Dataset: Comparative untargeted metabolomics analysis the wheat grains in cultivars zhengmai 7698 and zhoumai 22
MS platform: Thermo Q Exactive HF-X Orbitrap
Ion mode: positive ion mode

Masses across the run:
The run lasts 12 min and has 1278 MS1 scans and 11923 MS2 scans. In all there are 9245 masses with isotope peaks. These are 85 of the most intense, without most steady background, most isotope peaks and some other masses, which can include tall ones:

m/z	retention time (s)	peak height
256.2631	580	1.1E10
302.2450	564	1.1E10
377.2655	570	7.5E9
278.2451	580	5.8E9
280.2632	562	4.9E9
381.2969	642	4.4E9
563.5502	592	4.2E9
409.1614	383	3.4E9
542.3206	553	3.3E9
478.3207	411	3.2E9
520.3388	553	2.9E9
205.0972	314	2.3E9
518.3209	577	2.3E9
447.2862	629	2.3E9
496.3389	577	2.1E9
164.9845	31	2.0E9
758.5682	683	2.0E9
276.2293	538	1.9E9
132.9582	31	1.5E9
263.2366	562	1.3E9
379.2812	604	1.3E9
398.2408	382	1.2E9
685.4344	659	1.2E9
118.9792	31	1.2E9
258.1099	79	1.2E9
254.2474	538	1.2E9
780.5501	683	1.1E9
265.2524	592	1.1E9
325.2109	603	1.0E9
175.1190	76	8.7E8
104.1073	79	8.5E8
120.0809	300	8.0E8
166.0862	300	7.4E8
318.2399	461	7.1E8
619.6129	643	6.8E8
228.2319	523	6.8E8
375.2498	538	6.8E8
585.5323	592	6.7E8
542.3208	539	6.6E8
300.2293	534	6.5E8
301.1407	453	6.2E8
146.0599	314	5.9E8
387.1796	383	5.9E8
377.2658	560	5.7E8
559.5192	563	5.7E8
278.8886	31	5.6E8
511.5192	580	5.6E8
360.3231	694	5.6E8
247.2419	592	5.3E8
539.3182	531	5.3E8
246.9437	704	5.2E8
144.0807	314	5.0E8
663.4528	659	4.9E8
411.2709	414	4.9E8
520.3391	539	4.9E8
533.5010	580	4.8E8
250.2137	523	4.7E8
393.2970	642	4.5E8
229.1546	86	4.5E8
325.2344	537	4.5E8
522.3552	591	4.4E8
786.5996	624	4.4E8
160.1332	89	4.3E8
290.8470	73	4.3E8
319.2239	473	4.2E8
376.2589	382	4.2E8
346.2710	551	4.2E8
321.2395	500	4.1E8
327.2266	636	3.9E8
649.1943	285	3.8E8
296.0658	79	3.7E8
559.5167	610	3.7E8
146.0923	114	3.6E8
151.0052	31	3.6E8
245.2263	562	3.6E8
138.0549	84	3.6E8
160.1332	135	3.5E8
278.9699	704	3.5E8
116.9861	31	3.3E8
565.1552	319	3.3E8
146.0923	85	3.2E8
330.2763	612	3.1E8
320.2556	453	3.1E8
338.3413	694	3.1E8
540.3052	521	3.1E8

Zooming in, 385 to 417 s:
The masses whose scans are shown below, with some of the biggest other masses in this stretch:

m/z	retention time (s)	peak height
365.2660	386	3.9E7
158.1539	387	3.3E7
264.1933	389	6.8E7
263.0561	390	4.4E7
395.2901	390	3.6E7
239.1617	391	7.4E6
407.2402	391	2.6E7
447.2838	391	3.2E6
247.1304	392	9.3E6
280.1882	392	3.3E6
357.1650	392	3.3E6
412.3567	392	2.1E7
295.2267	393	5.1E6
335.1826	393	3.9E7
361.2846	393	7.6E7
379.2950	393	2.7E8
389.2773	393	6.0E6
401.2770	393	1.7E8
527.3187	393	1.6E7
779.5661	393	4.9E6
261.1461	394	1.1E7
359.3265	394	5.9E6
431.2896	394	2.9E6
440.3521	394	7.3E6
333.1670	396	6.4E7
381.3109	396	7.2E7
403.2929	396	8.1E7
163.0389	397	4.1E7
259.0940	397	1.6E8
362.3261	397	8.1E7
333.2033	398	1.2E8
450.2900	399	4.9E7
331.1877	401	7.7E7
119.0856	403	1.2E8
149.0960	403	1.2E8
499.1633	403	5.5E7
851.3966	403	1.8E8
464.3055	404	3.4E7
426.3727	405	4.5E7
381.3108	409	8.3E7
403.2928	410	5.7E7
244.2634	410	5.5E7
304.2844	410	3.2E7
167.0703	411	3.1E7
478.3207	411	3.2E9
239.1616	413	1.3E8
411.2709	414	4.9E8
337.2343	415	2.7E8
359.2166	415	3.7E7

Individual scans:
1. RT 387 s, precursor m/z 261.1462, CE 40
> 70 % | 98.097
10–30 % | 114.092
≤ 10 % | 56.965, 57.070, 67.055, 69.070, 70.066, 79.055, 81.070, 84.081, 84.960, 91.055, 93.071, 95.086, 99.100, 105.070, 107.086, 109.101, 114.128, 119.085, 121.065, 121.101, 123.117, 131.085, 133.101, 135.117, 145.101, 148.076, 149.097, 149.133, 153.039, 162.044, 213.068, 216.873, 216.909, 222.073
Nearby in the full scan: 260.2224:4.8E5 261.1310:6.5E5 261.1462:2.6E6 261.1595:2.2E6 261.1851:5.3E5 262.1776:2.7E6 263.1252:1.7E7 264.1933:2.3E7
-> Fragments with one fitting formula: 114.092 C6H12NO+, 109.101 C8H13+, 107.086 C8H11+, 98.097 C6H12N+, 93.071 C7H9+, 81.070 C6H9+. No formula scored well. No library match. The spectrum may be mixed.

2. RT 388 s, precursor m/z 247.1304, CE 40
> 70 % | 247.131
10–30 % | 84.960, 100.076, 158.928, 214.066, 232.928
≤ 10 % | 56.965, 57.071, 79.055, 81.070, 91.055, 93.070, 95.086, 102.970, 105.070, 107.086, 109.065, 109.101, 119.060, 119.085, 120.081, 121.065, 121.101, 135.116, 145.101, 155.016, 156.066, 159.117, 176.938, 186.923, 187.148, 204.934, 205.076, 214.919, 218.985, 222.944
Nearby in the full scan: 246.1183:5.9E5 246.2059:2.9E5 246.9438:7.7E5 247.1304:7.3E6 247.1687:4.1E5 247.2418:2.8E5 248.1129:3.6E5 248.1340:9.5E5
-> Fragments with one fitting formula: 156.066 C7H10NO3+, 135.116 C10H15+, 121.101 C9H13+, 119.085 C9H11+, 109.101 C8H13+, 107.086 C8H11+, 105.070 C8H9+, 100.076 C5H10NO+, 95.086 C7H11+, 93.070 C7H9+, 91.055 C7H7+, 81.070 C6H9+, 79.055 C6H7+, 57.071 C4H9+. Possible markers: 91.055 (benzyl or tropylium). No formula scored well. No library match.

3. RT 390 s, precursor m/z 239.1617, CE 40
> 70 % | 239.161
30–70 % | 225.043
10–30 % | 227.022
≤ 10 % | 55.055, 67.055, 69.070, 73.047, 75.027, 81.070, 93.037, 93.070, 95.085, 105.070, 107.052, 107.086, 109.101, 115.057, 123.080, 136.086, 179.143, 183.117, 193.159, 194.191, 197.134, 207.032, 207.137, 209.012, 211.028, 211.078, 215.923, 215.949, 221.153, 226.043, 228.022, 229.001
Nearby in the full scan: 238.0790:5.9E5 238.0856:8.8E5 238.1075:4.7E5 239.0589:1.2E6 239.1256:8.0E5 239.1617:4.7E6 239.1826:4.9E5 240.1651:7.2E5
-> Likely siloxane background ion. Estimated probability 0.95.

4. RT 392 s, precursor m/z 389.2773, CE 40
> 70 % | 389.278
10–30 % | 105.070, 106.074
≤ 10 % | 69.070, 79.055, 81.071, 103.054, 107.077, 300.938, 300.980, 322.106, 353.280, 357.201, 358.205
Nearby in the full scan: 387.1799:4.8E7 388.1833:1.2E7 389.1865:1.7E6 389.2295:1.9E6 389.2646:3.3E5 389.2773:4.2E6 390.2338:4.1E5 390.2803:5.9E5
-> Fragments with one fitting formula: 105.070 C8H9+. Ranked ion formulas (unconfirmed): C21H38N2NaO3+, score 0.18. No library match.

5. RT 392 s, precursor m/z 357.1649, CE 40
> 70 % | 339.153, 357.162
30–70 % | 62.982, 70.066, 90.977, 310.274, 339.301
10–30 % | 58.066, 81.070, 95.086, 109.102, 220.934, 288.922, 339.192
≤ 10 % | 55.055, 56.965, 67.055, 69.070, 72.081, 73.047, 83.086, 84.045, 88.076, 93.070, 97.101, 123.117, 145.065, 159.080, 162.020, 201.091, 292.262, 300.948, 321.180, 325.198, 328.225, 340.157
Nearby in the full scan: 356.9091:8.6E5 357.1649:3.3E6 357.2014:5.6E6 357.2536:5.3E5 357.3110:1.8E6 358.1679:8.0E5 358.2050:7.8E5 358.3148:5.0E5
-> Fragments with one fitting formula: 109.102 C8H13+, 95.086 C7H11+, 88.076 C4H10NO+, 83.086 C6H11+, 81.070 C6H9+, 70.066 C4H8N+, 69.070 C5H9+, 67.055 C5H7+, 58.066 C3H8N+, 55.055 C4H7+. Possible markers: 70.066 (proline immonium). No formula scored well. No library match. The spectrum may be mixed.

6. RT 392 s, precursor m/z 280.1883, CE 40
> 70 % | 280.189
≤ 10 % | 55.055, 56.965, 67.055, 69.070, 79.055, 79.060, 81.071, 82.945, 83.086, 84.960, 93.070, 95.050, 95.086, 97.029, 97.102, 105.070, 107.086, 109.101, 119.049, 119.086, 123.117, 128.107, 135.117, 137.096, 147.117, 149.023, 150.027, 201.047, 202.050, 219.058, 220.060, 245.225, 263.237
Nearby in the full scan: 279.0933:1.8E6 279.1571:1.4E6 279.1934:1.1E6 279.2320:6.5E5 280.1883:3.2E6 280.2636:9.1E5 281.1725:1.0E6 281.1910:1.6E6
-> Fragments with one fitting formula: 128.107 C7H14NO+, 123.117 C9H15+, 109.101 C8H13+, 97.102 C7H13+, 95.086 C7H11+, 83.086 C6H11+, 81.071 C6H9+, 79.055 C6H7+, 69.070 C5H9+, 67.055 C5H7+, 55.055 C4H7+. No formula scored well. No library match.

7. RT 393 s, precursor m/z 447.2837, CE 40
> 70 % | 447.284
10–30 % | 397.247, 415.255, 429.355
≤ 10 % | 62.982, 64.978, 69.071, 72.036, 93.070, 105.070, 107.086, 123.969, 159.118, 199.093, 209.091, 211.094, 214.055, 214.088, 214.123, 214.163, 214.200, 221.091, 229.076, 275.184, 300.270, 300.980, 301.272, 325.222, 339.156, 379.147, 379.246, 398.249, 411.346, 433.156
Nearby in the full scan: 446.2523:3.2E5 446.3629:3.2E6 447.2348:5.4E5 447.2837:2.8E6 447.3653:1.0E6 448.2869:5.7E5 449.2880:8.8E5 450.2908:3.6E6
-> Tentative composition C23H40N2NaO5+. Another ion of the same compound would help confirm this.

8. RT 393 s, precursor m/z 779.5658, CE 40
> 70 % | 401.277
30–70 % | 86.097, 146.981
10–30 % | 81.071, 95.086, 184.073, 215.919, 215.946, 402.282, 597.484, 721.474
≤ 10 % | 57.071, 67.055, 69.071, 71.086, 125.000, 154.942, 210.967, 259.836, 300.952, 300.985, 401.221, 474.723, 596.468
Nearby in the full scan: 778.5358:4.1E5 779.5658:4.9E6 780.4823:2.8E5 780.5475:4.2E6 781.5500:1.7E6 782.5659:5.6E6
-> Tentative composition C44H76N4NaO6+. Another ion of the same compound would help confirm this. Estimated probability 0.76.
Peak formulas, by exact mass: 146.981 = C4N2NaO3+; 95.086 = C7H11+; 86.097 = C5H12N+; 81.071 = C6H9+; 71.086 = C5H11+; 69.071 = C5H9+; 67.055 = C5H7+; 57.071 = C4H9+

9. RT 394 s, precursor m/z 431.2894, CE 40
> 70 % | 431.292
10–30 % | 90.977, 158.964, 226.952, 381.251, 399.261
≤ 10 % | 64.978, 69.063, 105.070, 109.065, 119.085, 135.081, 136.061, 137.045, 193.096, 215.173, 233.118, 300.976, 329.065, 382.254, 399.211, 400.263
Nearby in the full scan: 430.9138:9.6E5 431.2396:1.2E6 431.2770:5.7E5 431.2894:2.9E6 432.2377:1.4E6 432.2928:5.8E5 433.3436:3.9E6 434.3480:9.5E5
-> Fragments with one fitting formula: 119.085 C9H11+, 105.070 C8H9+. No formula scored well. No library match.

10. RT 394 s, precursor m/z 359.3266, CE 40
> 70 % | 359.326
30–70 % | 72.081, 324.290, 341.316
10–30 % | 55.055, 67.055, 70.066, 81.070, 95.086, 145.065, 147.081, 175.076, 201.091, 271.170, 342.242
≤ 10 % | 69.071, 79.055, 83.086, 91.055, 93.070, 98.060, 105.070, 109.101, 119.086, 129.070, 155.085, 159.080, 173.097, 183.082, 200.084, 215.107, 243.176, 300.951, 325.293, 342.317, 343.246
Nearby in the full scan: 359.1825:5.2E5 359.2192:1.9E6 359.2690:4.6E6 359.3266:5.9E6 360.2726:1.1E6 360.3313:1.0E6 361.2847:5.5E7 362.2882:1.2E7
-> Likely formula C20H42N2O3 ([M+H]+, ion C20H43N2O3+). Estimated probability 0.76. The spectrum may be mixed.
Peak formulas, by exact mass: 359.326 = C20H43N2O3+ precursor; 341.316 = C20H41N2O2+; 324.290 = C20H38NO2+; 147.081 = C10H11O+; 129.070 = C10H9+; 119.086 = C9H11+; 109.101 = C8H13+; 105.070 = C8H9+; 98.060 = C5H8NO+; 95.086 = C7H11+; 93.070 = C7H9+; 91.055 = C7H7+; 83.086 = C6H11+; 81.070 = C6H9+; 79.055 = C6H7+; 72.081 = C4H10N+; 70.066 = C4H8N+; 69.071 = C5H9+; 67.055 = C5H7+; 55.055 = C4H7+

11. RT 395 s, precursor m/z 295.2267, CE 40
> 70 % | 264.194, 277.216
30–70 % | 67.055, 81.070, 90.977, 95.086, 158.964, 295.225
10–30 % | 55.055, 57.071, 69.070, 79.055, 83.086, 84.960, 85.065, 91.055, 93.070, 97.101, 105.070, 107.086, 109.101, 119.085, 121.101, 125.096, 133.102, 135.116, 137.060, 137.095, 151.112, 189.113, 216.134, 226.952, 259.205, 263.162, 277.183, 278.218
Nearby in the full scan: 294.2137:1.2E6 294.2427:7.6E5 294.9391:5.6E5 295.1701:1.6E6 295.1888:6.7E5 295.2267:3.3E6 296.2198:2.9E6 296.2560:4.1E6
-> The ion is C18H31O3+. Estimated probability 1.00. The spectrum may be mixed.
Peak formulas, by exact mass: 295.225 = C18H31O3+ precursor; 277.216 = C18H29O2+; 151.112 = C10H15O+; 137.060 = C8H9O2+; 135.116 = C10H15+; 133.102 = C10H13+; 125.096 = C8H13O+; 121.101 = C9H13+; 119.085 = C9H11+; 109.101 = C8H13+; 107.086 = C8H11+; 105.070 = C8H9+; 97.101 = C7H13+; 95.086 = C7H11+; 93.070 = C7H9+; 91.055 = C7H7+; 85.065 = C5H9O+; 83.086 = C6H11+; 81.070 = C6H9+; 79.055 = C6H7+; 69.070 = C5H9+; 67.055 = C5H7+; 57.071 = C4H9+; 55.055 = C4H7+

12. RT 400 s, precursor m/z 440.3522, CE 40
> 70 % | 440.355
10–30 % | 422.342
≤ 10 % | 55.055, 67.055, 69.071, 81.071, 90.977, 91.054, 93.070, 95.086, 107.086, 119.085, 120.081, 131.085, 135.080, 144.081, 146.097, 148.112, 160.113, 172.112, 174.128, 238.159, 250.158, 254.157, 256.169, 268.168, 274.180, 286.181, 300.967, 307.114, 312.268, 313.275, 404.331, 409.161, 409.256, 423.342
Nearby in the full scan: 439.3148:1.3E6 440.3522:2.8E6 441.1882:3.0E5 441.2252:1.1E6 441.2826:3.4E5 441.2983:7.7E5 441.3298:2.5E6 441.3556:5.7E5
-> Tentative composition C29H46NO2+. This scan alone may not settle the call. Estimated probability 0.72.
Peak formulas, by exact mass: 440.355 = C29H46NO2+ precursor; 422.342 = C29H44NO+; 404.331 = C29H42N+; 312.268 = C22H34N+; 286.181 = C18H24NO2+; 274.180 = C17H24NO2+; 256.169 = C17H22NO+; 238.159 = C17H20N+; 174.128 = C12H16N+; 172.112 = C12H14N+; 160.113 = C11H14N+; 148.112 = C10H14N+; 146.097 = C10H12N+; 144.081 = C10H10N+; 135.080 = C9H11O+; 131.085 = C10H11+; 120.081 = C8H10N+; 119.085 = C9H11+; 107.086 = C8H11+; 95.086 = C7H11+; 93.070 = C7H9+; 91.054 = C7H7+; 81.071 = C6H9+; 69.071 = C5H9+; 67.055 = C5H7+; 55.055 = C4H7+

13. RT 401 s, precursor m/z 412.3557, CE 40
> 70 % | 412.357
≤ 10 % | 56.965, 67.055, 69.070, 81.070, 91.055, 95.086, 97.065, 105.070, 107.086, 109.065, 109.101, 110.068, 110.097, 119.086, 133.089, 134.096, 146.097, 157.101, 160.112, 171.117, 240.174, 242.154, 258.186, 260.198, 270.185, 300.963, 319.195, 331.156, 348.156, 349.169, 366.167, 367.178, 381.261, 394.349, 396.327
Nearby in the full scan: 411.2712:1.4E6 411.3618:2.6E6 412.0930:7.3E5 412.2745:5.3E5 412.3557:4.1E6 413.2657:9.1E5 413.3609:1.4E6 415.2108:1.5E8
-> Ranked ion formulas (unconfirmed): C28H46NO+, score 0.79. If right, neutral C28H45NO, [M+H]+. If C28H46NO+: assigned ions: 396.327 C27H42NO+, 394.349 C28H44N+, 270.185 C18H24NO+, 258.186 C17H24NO+, 242.154 C16H20NO+, 171.117 C13H15+, 160.112 C11H14N+, 157.101 C12H13+, 146.097 C10H12N+, 134.096 C9H12N+, 119.086 C9H11+, 110.097 C7H12N+, 109.101 C8H13+, 109.065 C7H9O+, 107.086 C8H11+, 105.070 C8H9+, 97.065 C6H9O+, 95.086 C7H11+, 91.055 C7H7+, 81.070 C6H9+, 69.070 C5H9+, 67.055 C5H7+. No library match.

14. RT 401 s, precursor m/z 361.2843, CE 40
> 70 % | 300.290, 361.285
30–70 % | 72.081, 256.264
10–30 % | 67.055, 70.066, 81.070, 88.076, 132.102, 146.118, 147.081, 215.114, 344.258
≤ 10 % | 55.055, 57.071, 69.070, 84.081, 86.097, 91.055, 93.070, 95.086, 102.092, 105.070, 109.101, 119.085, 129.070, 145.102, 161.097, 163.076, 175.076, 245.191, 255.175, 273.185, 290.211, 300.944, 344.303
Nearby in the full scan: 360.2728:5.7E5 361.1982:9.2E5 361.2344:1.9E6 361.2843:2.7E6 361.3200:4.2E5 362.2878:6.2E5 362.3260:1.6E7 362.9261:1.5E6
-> The ion is C22H37N2O2+. This scan alone may not settle the call. Estimated probability 0.97. The spectrum may be mixed.
Peak formulas, by exact mass: 361.285 = C22H37N2O2+ precursor; 344.258 = C22H34NO2+; 290.211 = C18H28NO2+; 273.185 = C18H25O2+; 256.264 = C16H34NO+; 245.191 = C17H25O+; 175.076 = C11H11O2+; 163.076 = C10H11O2+; 161.097 = C11H13O+; 147.081 = C10H11O+; 146.118 = C7H16NO2+; 145.102 = C11H13+; 132.102 = C6H14NO2+; 129.070 = C10H9+; 119.085 = C9H11+; 109.101 = C8H13+; 105.070 = C8H9+; 102.092 = C5H12NO+; 95.086 = C7H11+; 93.070 = C7H9+; 91.055 = C7H7+; 88.076 = C4H10NO+; 86.097 = C5H12N+; 84.081 = C5H10N+; 81.070 = C6H9+; 72.081 = C4H10N+; 70.066 = C4H8N+; 69.070 = C5H9+; 67.055 = C5H7+; 57.071 = C4H9+; 55.055 = C4H7+

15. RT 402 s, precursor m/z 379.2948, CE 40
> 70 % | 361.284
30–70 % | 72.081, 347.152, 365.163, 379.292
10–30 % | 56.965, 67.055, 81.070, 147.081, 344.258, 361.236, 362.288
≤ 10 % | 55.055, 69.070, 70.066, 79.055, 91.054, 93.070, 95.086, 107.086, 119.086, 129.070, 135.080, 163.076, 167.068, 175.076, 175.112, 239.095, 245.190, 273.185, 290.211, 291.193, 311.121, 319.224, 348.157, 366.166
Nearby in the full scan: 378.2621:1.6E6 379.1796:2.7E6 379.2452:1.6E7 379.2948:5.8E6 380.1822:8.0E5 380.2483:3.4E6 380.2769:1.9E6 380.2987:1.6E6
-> Tentative composition C22H39N2O3+. This scan alone may not settle the call. Estimated probability 0.76. The spectrum may be mixed.
Peak formulas, by exact mass: 361.284 = C22H37N2O2+; 344.258 = C22H34NO2+; 245.190 = C17H25O+; 175.112 = C12H15O+; 175.076 = C11H11O2+; 163.076 = C10H11O2+; 147.081 = C10H11O+; 135.080 = C9H11O+; 129.070 = C10H9+; 119.086 = C9H11+; 107.086 = C8H11+; 95.086 = C7H11+; 93.070 = C7H9+; 91.054 = C7H7+; 81.070 = C6H9+; 79.055 = C6H7+; 72.081 = C4H10N+; 70.066 = C4H8N+; 69.070 = C5H9+; 67.055 = C5H7+; 55.055 = C4H7+

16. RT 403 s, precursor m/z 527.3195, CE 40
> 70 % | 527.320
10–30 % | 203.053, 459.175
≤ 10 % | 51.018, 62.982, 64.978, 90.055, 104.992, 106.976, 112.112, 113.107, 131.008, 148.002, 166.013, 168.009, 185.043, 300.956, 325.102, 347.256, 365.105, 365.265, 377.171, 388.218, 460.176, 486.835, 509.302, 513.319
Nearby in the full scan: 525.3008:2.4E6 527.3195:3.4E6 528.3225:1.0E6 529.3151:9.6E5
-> The ion is C26H48NaO9+. This scan alone may not settle the call.

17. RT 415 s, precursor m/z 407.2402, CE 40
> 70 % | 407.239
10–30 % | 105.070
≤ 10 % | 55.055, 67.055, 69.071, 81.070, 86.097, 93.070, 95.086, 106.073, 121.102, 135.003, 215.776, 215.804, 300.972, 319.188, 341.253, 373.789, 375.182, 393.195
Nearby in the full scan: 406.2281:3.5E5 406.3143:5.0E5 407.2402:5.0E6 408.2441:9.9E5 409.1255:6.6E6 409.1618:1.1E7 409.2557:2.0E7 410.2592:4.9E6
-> Fragments with one fitting formula: 121.102 C9H13+, 105.070 C8H9+, 95.086 C7H11+, 93.070 C7H9+, 86.097 C5H12N+, 81.070 C6H9+, 69.071 C5H9+, 67.055 C5H7+, 55.055 C4H7+. No formula scored well. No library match.

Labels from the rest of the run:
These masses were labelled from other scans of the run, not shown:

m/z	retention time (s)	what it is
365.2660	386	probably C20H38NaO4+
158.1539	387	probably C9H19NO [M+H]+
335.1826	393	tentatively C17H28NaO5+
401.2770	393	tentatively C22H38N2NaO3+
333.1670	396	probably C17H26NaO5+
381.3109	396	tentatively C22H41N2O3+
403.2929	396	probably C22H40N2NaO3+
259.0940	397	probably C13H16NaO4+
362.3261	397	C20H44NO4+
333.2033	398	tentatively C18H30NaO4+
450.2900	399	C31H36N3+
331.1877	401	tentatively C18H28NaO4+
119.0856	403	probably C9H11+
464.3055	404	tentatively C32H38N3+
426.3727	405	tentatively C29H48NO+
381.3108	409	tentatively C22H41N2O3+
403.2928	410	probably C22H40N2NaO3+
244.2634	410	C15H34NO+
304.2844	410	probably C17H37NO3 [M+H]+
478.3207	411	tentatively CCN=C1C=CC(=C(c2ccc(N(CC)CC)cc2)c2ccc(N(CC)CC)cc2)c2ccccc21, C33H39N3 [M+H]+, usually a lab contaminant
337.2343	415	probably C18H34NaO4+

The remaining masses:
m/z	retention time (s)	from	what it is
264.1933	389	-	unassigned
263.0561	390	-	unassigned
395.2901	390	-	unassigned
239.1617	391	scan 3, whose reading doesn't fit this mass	unassigned
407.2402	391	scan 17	unassigned
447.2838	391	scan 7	tentatively C23H40N2NaO5+
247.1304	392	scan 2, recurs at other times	unassigned (perhaps background, or a peak's tail)
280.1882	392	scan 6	unassigned
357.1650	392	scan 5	unassigned
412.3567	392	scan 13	unassigned
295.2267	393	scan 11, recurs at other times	C18H31O3+ (the spectrum may be mixed) (perhaps background, or a peak's tail)
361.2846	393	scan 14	probably C22H37N2O2+ (the spectrum may be mixed)
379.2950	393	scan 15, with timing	probably [M+H]+ of the molecule that gives 401.2770 (tentatively C22H38N2O3)
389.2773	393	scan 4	unassigned
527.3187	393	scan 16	probably C26H48NaO9+
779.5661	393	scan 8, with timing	probably [2M+Na]+ of the molecule that gives 401.2770 (tentatively C22H38N2O3)
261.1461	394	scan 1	unassigned
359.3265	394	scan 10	probably C20H42N2O3 [M+H]+ (the spectrum may be mixed)
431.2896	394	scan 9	unassigned
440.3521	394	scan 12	tentatively C29H46NO2+
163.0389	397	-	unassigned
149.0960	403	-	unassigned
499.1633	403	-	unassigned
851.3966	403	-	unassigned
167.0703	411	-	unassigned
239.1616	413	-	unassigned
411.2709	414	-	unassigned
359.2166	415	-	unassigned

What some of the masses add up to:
- At 393 s, 3 masses probably come from one molecule, C22H38N2O3: 401.2770 [M+Na]+, 379.2950 [M+H]+ and 779.5661 [2M+Na]+.